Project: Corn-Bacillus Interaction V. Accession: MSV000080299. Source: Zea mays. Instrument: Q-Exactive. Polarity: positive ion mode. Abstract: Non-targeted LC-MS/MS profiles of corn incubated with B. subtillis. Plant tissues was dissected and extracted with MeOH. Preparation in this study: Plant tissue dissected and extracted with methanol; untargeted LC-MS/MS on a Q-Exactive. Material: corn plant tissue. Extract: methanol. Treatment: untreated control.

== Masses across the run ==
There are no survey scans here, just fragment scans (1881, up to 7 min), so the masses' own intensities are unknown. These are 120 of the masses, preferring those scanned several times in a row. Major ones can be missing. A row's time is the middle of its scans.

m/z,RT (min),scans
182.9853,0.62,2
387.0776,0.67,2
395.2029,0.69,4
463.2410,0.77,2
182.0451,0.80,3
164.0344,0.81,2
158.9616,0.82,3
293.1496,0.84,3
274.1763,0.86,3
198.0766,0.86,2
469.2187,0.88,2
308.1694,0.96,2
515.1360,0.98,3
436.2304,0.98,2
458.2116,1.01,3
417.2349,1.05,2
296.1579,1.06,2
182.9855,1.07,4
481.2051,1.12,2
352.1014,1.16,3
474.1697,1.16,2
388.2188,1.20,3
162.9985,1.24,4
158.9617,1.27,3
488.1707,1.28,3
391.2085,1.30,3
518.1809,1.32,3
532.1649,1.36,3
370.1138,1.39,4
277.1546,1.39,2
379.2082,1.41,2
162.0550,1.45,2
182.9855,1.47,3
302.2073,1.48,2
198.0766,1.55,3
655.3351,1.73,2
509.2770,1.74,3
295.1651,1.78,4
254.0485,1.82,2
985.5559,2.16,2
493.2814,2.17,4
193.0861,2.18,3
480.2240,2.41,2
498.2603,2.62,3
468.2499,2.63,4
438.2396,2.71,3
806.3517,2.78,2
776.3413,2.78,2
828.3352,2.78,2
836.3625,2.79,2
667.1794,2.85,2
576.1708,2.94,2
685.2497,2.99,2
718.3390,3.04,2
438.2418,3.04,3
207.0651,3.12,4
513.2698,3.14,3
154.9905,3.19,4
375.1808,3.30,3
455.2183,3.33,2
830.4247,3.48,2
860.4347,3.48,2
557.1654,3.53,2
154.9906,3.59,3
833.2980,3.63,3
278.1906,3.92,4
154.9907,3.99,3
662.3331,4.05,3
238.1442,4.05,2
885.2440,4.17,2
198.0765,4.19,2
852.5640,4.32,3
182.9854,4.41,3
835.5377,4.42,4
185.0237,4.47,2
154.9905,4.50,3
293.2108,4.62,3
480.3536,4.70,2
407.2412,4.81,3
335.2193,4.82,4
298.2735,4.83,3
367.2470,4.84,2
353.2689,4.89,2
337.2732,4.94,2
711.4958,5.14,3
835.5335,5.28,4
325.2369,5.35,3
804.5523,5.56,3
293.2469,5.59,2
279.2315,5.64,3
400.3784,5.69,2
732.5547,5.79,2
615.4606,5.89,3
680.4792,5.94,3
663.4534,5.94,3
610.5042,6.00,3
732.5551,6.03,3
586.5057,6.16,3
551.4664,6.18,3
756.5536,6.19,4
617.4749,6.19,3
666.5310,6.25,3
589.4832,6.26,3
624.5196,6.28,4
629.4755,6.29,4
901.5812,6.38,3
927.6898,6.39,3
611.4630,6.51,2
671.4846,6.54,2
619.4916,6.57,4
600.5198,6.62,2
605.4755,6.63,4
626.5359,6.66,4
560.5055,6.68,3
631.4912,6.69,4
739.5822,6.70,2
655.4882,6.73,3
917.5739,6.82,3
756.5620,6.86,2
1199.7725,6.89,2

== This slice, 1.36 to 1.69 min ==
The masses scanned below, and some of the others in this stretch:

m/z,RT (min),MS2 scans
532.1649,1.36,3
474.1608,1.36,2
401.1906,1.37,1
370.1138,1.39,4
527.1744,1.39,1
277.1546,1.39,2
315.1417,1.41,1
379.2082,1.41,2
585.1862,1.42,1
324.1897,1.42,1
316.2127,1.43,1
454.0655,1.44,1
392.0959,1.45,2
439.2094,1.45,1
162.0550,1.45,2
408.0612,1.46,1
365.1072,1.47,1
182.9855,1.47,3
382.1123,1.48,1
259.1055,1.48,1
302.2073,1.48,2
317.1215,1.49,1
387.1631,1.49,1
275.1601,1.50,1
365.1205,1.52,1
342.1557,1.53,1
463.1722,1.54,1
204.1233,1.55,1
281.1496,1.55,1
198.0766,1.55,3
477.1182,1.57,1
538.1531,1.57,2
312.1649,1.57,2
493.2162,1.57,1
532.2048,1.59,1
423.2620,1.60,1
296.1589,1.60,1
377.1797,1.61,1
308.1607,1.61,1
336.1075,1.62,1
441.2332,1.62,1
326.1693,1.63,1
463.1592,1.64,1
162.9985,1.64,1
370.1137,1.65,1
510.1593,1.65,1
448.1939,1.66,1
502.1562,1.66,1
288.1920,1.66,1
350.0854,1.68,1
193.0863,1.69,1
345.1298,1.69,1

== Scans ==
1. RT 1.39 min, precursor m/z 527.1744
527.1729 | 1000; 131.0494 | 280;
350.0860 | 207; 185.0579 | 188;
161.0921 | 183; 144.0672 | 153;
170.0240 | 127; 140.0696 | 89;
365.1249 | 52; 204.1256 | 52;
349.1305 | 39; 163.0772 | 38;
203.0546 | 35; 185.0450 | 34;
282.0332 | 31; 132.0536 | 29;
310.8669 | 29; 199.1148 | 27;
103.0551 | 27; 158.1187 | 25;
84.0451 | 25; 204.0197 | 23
Likely formula C22H32O13 ([M+Na]+, ion C22H32NaO13+). Confidence 0.94.
Peak assignments:
- 527.1729 = C22H32NaO13+ (precursor)
- 365.1249 = C18H21O8+
- 350.0860 = C13H18O11+•
- 349.1305 = C18H21O7+
- 282.0332 = C10H11NaO8+•
- 203.0546 = C8H11O6+
- 185.0579 = C10H10NaO2+
- 185.0450 = C8H9O5+
- 131.0494 = C9H7O+
- 103.0551 = C8H7+

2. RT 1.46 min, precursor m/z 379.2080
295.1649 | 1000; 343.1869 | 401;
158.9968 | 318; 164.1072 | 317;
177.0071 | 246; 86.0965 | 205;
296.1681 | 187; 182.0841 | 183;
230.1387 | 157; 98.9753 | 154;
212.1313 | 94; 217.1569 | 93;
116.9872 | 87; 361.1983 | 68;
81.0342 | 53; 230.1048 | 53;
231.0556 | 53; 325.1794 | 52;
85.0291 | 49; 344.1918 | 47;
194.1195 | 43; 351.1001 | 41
Mass differences fit 2 H2O to 343.1869. Fragments with one fitting formula: 86.0965 C5H12N+, 81.0342 C5H5O+. Often a marker: 86.0965 (leucine or isoleucine immonium); isomers are possible. No confident formula. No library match.

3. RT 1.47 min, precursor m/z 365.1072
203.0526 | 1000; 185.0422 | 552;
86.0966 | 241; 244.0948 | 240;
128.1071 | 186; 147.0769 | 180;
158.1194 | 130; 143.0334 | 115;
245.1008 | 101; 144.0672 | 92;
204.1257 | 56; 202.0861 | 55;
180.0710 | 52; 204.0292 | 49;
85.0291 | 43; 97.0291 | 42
Mass differences fit C6H12O6 to 185.0422. Fragments with one fitting formula: 86.0966 C5H12N+. Often a marker: 86.0966 (leucine or isoleucine immonium); isomers are possible. No confident formula. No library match.

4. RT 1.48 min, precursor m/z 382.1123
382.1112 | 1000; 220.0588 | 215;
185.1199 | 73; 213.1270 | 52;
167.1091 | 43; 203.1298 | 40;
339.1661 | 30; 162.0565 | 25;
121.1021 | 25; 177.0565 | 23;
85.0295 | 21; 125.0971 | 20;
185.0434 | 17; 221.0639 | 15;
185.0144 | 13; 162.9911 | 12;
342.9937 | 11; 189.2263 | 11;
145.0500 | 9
Mass differences fit C6H10O5 to 220.0588. Fragments with one fitting formula: 125.0971 C8H13O+, 121.1021 C9H13+, 85.0295 C4H5O2+. No confident formula. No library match.

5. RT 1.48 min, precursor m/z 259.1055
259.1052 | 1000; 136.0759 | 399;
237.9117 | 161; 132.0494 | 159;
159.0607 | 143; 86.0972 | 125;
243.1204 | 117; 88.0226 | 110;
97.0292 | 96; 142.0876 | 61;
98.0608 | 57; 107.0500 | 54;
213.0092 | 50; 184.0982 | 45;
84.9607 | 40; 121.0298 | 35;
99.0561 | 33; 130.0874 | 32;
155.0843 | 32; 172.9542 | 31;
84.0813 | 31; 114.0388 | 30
Composition C12H16N2NaO3+; not identified further. This ion alone may not settle the call.

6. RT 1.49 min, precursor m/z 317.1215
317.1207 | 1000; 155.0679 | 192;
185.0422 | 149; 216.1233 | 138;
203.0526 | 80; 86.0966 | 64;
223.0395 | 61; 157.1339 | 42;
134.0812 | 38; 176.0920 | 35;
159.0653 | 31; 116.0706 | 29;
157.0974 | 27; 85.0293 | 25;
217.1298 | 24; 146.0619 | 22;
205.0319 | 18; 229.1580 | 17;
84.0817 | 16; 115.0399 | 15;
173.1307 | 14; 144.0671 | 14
Mass differences fit C6H10O5 to 155.0679. Fragments with one fitting formula: 134.0812 C5H12NO3+, 116.0706 C5H10NO2+, 115.0399 C5H7O3+, 86.0966 C5H12N+, 85.0293 C4H5O2+, 84.0817 C5H10N+. Often a marker: 86.0966 (leucine or isoleucine immonium); isomers are possible. No confident formula. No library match.

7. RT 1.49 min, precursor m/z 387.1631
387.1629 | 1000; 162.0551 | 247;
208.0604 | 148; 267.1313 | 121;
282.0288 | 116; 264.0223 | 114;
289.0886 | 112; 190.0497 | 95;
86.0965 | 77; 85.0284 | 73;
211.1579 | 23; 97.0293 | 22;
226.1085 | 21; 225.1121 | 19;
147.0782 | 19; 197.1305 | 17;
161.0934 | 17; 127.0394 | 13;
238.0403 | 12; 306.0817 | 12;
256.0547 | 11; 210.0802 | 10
Fragments with one fitting formula: 127.0394 C6H7O3+, 97.0293 C5H5O2+, 86.0965 C5H12N+, 85.0284 C4H5O2+. Often a marker: 86.0965 (leucine or isoleucine immonium); isomers are possible. No confident formula. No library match.

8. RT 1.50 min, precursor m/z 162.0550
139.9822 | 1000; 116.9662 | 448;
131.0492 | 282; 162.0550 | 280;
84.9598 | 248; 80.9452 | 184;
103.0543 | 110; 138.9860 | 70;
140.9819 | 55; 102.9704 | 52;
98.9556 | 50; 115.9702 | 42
Tentative composition C9H8NO2+. Possibly formed in the source. Some main peaks are unassigned, so the spectrum may be mixed.

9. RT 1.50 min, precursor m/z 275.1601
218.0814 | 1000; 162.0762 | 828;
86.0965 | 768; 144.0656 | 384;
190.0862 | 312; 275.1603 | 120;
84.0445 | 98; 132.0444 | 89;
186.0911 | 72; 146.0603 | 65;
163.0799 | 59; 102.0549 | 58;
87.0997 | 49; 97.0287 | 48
Likely formula C12H22N2O5 ([M+H]+, ion C12H23N2O5+). Confidence 0.99. Likely class: Carboxylic acids and derivatives.
Peak assignments:
- 275.1603 = C12H23N2O5+ (precursor)
- 190.0862 = C11H12NO2+
- 186.0911 = C12H12NO+
- 162.0762 = C6H12NO4+ loss of C6H11NO
- 146.0603 = C9H8NO+
- 144.0656 = C6H10NO3+ loss of C6H13NO2
- 132.0444 = C8H6NO+
- 102.0549 = C4H8NO2+ loss of C8H15NO3
- 97.0287 = C5H5O2+ loss of C7H18N2O3
- 86.0965 = C5H12N+ loss of C7H11NO5
- 84.0445 = C4H6NO+ loss of C8H17NO4

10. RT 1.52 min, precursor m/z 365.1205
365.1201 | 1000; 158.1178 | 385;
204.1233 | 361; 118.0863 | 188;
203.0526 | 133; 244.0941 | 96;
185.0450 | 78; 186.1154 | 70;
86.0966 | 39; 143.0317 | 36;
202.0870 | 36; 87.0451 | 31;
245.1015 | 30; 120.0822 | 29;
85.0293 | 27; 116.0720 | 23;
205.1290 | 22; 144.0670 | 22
Fragments with one fitting formula: 118.0863 C5H12NO2+, 87.0451 C4H7O2+, 86.0966 C5H12N+, 85.0293 C4H5O2+. No confident formula. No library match.

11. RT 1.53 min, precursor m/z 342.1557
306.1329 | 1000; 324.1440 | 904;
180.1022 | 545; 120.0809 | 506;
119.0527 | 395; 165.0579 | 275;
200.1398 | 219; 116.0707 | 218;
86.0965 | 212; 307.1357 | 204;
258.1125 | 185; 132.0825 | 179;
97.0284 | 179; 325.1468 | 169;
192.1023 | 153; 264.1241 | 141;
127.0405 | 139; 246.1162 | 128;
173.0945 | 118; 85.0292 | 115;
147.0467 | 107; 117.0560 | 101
Likely formula C16H23NO7 ([M+H]+, ion C16H24NO7+). Confidence 0.94. Likely class: Carboxylic acids and derivatives.
Structure candidates for C16H23NO7 [M+H]+, most likely first:
- COC(=O)C(Cc1ccccc1)NCC(=O)C(O)C(O)C(O)CO, p=20%
- COC(=O)C(Cc1ccccc1)NCC1(O)OC(CO)C(O)C1O (in silico), p=6%
- something else, p=74%
Peak assignments:
- 324.1440 = C16H22NO6+ loss of H2O
- 306.1329 = C16H20NO5+ loss of 2 H2O
- 264.1241 = C14H18NO4+ loss of C2H6O3
- 258.1125 = C15H16NO3+
- 192.1023 = C11H14NO2+ loss of C5H10O5
- 180.1022 = C10H14NO2+ loss of C6H10O5
- 165.0579 = C12H7N+•
- 120.0809 = C8H10N+
- 116.0707 = C5H10NO2+
- 97.0284 = C5H5O2+
- 86.0965 = C5H12N+
- 85.0292 = C4H5O2+

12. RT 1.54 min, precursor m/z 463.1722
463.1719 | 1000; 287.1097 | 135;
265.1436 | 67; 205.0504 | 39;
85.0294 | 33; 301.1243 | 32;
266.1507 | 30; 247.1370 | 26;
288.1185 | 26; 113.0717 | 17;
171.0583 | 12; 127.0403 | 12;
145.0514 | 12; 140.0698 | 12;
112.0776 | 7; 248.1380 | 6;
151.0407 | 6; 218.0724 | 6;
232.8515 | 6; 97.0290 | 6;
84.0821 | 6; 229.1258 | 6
Fragments with one fitting formula: 113.0717 C5H9N2O+, 85.0294 C4H5O2+. No confident formula. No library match.

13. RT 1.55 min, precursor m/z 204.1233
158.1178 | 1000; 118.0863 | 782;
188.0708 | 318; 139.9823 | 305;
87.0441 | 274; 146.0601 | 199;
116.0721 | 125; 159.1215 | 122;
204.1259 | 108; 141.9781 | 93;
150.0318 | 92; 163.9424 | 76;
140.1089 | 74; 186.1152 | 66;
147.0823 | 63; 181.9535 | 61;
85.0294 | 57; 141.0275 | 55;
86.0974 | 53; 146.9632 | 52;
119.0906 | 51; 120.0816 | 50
Composition C9H18NO4+; not identified further. Confidence 1.00. Likely class: Carboxylic acids and derivatives.
Peak assignments:
- 158.1178 = C8H16NO2+ loss of CH2O2
- 120.0816 = C8H10N+
- 118.0863 = C5H12NO2+ loss of C4H6O2
- 87.0441 = C4H7O2+ loss of C5H11NO2
- 86.0974 = C5H12N+ loss of C4H6O4
- 85.0294 = C4H5O2+ loss of C5H13NO2

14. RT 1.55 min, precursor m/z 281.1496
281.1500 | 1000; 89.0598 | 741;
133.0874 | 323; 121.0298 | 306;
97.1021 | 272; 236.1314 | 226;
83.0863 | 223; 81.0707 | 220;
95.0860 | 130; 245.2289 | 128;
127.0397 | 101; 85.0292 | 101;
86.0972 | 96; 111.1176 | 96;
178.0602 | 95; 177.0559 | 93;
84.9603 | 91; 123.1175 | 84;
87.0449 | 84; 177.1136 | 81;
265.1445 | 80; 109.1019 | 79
Likely formula C14H20N2O4 ([M+H]+, ion C14H21N2O4+). Confidence 0.92. Likely class: Carboxylic acids and derivatives. A better scan would help confirm this.
Structure candidates for C14H20N2O4 [M+H]+, most likely first:
- COC(=O)C(NC(=O)C(N)Cc1ccccc1)C(C)O (in silico), p=19%
- something else, p=81%
Peak assignments:
- 281.1500 = C14H21N2O4+ (precursor)
- 127.0397 = C6H7O3+ loss of C8H14N2O
- 123.1175 = C9H15+ loss of C5H6N2O4
- 111.1176 = C8H15+ loss of C6H6N2O4
- 109.1019 = C8H13+ loss of C6H8N2O4
- 97.1021 = C7H13+ loss of C7H8N2O4
- 95.0860 = C7H11+ loss of C7H10N2O4
- 87.0449 = C4H7O2+ loss of C10H14N2O2
- 86.0972 = C5H12N+ loss of C9H9NO4
- 85.0292 = C4H5O2+ loss of C10H16N2O2
- 83.0863 = C6H11+ loss of C8H10N2O4
- 81.0707 = C6H9+

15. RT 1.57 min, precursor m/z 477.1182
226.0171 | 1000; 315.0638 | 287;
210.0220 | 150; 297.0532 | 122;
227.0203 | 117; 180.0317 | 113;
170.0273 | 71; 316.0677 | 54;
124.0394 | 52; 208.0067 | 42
Likely formula C18H24N2O11S ([M+H]+, ion C18H25N2O11S+). Confidence 0.74.
Peak assignments:
- 315.0638 = C12H15N2O6S+ loss of C6H10O5
- 297.0532 = C12H13N2O5S+ loss of C6H12O6
- 226.0171 = C9H8NO4S+
- 210.0220 = C9H8NO3S+
- 208.0067 = C9H6NO3S+
- 170.0273 = C7H8NO2S+
- 124.0394 = C6H6NO2+

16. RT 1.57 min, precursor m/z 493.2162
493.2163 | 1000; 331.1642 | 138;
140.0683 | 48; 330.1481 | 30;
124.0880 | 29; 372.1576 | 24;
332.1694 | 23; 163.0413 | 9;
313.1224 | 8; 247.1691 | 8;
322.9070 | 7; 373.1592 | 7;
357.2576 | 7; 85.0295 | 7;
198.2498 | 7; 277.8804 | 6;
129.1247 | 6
Mass differences fit C6H10O5 to 331.1642. Fragments with one fitting formula: 85.0295 C4H5O2+. No confident formula. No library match.

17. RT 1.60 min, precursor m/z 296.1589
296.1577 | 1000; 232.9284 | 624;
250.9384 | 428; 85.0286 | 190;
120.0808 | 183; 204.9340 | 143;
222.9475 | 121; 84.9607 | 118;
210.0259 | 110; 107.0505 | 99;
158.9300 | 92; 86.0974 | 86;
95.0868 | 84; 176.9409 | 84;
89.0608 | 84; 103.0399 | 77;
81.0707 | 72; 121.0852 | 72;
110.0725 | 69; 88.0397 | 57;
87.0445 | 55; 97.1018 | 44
Tentative composition C12H23N3NaO4+. This ion alone may not settle the call. Some main peaks are unassigned, so the spectrum may be mixed.

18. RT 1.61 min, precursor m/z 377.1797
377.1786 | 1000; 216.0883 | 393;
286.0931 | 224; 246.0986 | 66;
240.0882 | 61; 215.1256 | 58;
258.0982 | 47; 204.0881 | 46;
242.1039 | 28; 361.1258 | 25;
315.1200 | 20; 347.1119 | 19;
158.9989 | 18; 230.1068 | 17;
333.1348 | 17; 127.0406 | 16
Tentative composition C15H30NaO9+. A better scan would help confirm this.

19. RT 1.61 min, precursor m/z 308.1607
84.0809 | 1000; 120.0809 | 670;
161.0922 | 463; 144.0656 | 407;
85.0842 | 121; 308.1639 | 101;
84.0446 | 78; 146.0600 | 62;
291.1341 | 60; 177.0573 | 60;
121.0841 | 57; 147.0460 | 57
Likely formula C15H21N3O4 ([M+H]+, ion C15H22N3O4+). Confidence 0.99. Likely class: Carboxylic acids and derivatives.
Structure candidates for C15H21N3O4 [M+H]+, most likely first:
- COC(=O)C(CCC(N)=O)NC(=O)C(N)Cc1ccccc1 (in silico), p=20%
- something else, p=80%
Peak assignments:
- 308.1639 = C15H22N3O4+ (precursor)
- 291.1341 = C15H19N2O4+ loss of NH3
- 161.0922 = C6H13N2O3+ loss of C9H9NO
- 146.0600 = C9H8NO+ loss of C6H14N2O3
- 144.0656 = C6H10NO3+ loss of C9H12N2O
- 120.0809 = C8H10N+ loss of C7H12N2O4
- 84.0809 = C5H10N+
- 84.0446 = C4H6NO+

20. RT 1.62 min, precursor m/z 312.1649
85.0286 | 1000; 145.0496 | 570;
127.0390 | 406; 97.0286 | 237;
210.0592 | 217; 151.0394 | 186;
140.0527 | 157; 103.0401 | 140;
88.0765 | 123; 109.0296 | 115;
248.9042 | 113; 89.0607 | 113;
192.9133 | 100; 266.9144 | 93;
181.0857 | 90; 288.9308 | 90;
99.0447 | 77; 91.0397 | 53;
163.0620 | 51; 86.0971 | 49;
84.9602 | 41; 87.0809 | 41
Likely formula C12H22O8 ([M+NH4]+, ion C12H26NO8+). This ion alone may not settle the call. Confidence 0.73.
Peak assignments:
- 181.0857 = C10H13O3+
- 151.0394 = C8H7O3+
- 145.0496 = C6H9O4+
- 127.0390 = C6H7O3+
- 99.0447 = C5H7O2+
- 97.0286 = C5H5O2+
- 91.0397 = C3H7O3+
- 89.0607 = C4H9O2+
- 87.0809 = C5H11O+
- 85.0286 = C4H5O2+

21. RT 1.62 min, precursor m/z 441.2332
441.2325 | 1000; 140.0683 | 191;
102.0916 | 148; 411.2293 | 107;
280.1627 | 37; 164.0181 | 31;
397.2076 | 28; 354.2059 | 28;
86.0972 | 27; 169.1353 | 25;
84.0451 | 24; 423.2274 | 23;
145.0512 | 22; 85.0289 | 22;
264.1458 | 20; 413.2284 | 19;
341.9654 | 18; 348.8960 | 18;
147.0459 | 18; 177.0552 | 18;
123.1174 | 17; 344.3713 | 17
Fragments with one fitting formula: 123.1174 C9H15+, 86.0972 C5H12N+, 85.0289 C4H5O2+, 84.0451 C4H6NO+. No confident formula. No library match.

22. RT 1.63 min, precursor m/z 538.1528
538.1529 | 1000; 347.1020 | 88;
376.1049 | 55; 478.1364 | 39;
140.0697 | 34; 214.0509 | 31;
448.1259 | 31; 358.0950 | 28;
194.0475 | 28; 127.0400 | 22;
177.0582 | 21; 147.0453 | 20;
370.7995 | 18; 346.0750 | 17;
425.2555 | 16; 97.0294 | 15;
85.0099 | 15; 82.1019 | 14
Tentative composition C22H29NNaO13+. A better scan would help confirm this. Confidence 0.67.
Peak assignments:
- 538.1529 = C22H29NNaO13+ (precursor)
- 478.1364 = C22H24NO11+
- 448.1259 = C21H22NO10+
- 376.1049 = C18H18NO8+
- 358.0950 = C9H21NNaO12+ loss of C13H8O
- 347.1020 = C17H17NO7+•
- 214.0509 = C12H8NO3+
- 177.0582 = C13H7N+•
- 140.0697 = C7H10NO2+
- 127.0400 = C6H7O3+
- 97.0294 = C5H5O2+

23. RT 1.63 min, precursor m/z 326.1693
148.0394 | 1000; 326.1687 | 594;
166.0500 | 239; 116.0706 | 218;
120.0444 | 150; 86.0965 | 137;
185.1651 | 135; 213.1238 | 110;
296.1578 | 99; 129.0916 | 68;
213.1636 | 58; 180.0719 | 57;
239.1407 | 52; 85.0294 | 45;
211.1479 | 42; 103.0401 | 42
Fragments with one fitting formula: 129.0916 C7H13O2+, 116.0706 C5H10NO2+, 86.0965 C5H12N+. No confident formula. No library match.

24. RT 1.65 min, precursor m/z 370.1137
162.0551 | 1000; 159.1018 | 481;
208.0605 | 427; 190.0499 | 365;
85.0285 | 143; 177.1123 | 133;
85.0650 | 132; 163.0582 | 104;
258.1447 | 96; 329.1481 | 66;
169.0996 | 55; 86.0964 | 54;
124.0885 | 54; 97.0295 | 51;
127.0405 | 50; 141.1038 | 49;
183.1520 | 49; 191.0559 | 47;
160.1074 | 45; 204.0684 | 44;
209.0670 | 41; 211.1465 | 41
Likely formula C16H19NO9 ([M+H]+, ion C16H20NO9+). A better scan would help confirm this. Confidence 0.93.
Structure candidates for C16H19NO9 [M+H]+, most likely first:
- 7-hydroxy-2-oxindole-3-acetic acid beta-glucoside, O=C(O)CC1C(=O)Nc2c(OC3OC(CO)C(O)C(O)C3O)cccc21, p=13%
- something else, p=87%
Peak assignments:
- 208.0605 = C10H10NO4+ loss of C6H10O5
- 190.0499 = C10H8NO3+ loss of C6H12O6
- 162.0551 = C9H8NO2+
- 159.1018 = C8H15O3+
- 86.0964 = C5H12N+
- 85.0650 = C5H9O+
- 85.0285 = C4H5O2+

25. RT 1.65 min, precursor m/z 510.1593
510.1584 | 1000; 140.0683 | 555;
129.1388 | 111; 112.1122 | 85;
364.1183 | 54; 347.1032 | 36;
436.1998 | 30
Likely formula C21H29NO12 ([M+Na]+, ion C21H29NNaO12+). This ion alone may not settle the call. Confidence 0.75.
Peak assignments:
- 510.1584 = C21H29NNaO12+ (precursor)
- 140.0683 = C5H11NNaO2+
- 112.1122 = C7H14N+

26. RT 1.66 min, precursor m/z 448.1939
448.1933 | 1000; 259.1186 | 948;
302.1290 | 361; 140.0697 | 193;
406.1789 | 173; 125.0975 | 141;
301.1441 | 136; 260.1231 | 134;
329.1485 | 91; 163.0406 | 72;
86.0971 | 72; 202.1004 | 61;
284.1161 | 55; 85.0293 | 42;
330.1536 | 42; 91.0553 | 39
Tentatively NC1=NC2NCC(CNc3ccc(C(=O)NC(CCC(=O)O)C(=O)O)cc3)NC2C(=O)N1 (C19H25N7O6, [M+H]+). Confidence 0.54. Likely class: Carboxylic acids and derivatives. A better scan would help confirm this.
Structure candidates for C19H25N7O6 [M+H]+, most likely first:
- NC1=NC2NCC(CNc3ccc(C(=O)NC(CCC(=O)O)C(=O)O)cc3)NC2C(=O)N1, p=54%
- something else, p=46%
Peak assignments:
- 448.1933 = C19H26N7O6+ (precursor)
- 302.1290 = C17H14N6+•
- 86.0971 = C5H12N+
- 85.0293 = C4H5O2+

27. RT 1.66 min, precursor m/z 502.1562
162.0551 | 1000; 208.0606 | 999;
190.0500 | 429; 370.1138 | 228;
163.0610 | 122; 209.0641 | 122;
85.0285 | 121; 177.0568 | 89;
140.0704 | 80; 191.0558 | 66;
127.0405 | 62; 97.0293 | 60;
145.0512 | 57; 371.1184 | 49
Likely formula C21H27NO13 ([M+H]+, ion C21H28NO13+). Confidence 0.99. Likely class: Indoles and derivatives.
Peak assignments:
- 370.1138 = C16H20NO9+ loss of C5H8O4
- 208.0606 = C10H10NO4+
- 190.0500 = C10H8NO3+
- 162.0551 = C9H8NO2+
- 140.0704 = C7H10NO2+
- 97.0293 = C5H5O2+
- 85.0285 = C4H5O2+

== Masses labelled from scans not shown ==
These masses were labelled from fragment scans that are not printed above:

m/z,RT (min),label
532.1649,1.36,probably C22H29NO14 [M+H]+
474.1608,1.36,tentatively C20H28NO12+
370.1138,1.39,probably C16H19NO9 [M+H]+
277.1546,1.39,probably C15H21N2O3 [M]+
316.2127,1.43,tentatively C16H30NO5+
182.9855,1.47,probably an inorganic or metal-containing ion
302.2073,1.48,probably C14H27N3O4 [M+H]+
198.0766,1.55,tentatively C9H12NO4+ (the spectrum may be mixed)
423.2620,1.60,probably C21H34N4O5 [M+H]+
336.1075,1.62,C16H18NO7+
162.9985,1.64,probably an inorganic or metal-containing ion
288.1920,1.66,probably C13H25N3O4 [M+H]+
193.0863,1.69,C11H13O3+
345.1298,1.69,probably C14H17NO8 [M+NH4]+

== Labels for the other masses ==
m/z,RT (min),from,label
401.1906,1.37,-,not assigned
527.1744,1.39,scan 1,probably C22H32O13 [M+Na]+
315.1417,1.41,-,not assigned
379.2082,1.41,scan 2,not assigned
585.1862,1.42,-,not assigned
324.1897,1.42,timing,probably [M+Na]+ of the molecule that gives 302.2073 (C14H27N3O4)
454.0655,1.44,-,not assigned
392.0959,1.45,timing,probably [M+Na]+ of the molecule that gives 370.1138 (C16H19NO9)
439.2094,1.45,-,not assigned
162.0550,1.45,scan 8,tentatively C9H8NO2+ (the spectrum may be mixed)
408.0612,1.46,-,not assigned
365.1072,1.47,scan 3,not assigned
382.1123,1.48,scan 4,not assigned
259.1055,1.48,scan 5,probably C12H16N2NaO3+
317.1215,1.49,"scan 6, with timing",probably [M+Na]+ of the molecule that gives 312.1649 (C12H22O8)
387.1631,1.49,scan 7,not assigned
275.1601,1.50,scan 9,probably C12H22N2O5 [M+H]+
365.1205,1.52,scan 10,not assigned
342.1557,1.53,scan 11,probably C16H23NO7 [M+H]+
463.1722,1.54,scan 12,not assigned
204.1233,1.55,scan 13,C9H18NO4+
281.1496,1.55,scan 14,probably C14H20N2O4 [M+H]+
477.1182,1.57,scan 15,probably C18H24N2O11S [M+H]+
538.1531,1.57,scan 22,tentatively C22H29NNaO13+
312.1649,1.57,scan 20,probably C12H22O8 [M+NH4]+
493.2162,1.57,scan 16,not assigned
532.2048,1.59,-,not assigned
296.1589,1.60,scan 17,tentatively C12H23N3NaO4+ (the spectrum may be mixed)
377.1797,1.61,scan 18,tentatively C15H30NaO9+
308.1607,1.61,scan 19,probably C15H21N3O4 [M+H]+
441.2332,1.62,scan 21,not assigned
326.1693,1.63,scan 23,not assigned
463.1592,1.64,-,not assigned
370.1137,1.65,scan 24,probably C16H19NO9 [M+H]+
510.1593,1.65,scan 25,probably C21H29NO12 [M+Na]+
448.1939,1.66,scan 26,"tentatively NC1=NC2NCC(CNc3ccc(C(=O)NC(CCC(=O)O)C(=O)O)cc3)NC2C(=O)N1, C19H25N7O6 [M+H]+"
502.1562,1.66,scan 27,probably C21H27NO13 [M+H]+
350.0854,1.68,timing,probably [M+Na]+ of the molecule that gives 345.1298 (C14H17NO8)

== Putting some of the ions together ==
- At 1.39 min, 2 masses probably come from one molecule, C16H19NO9: 370.1138 [M+H]+ and 392.0959 [M+Na]+.
- At 1.48 min, 2 masses probably come from one molecule, C14H27N3O4: 302.2073 [M+H]+ and 324.1897 [M+Na]+.
- At 1.57 min, 2 masses probably come from one molecule, C12H22O8: 312.1649 [M+NH4]+ and 317.1215 [M+Na]+.
- At 1.69 min, 2 masses probably come from one molecule, C14H17NO8: 345.1298 [M+NH4]+ and 350.0854 [M+Na]+.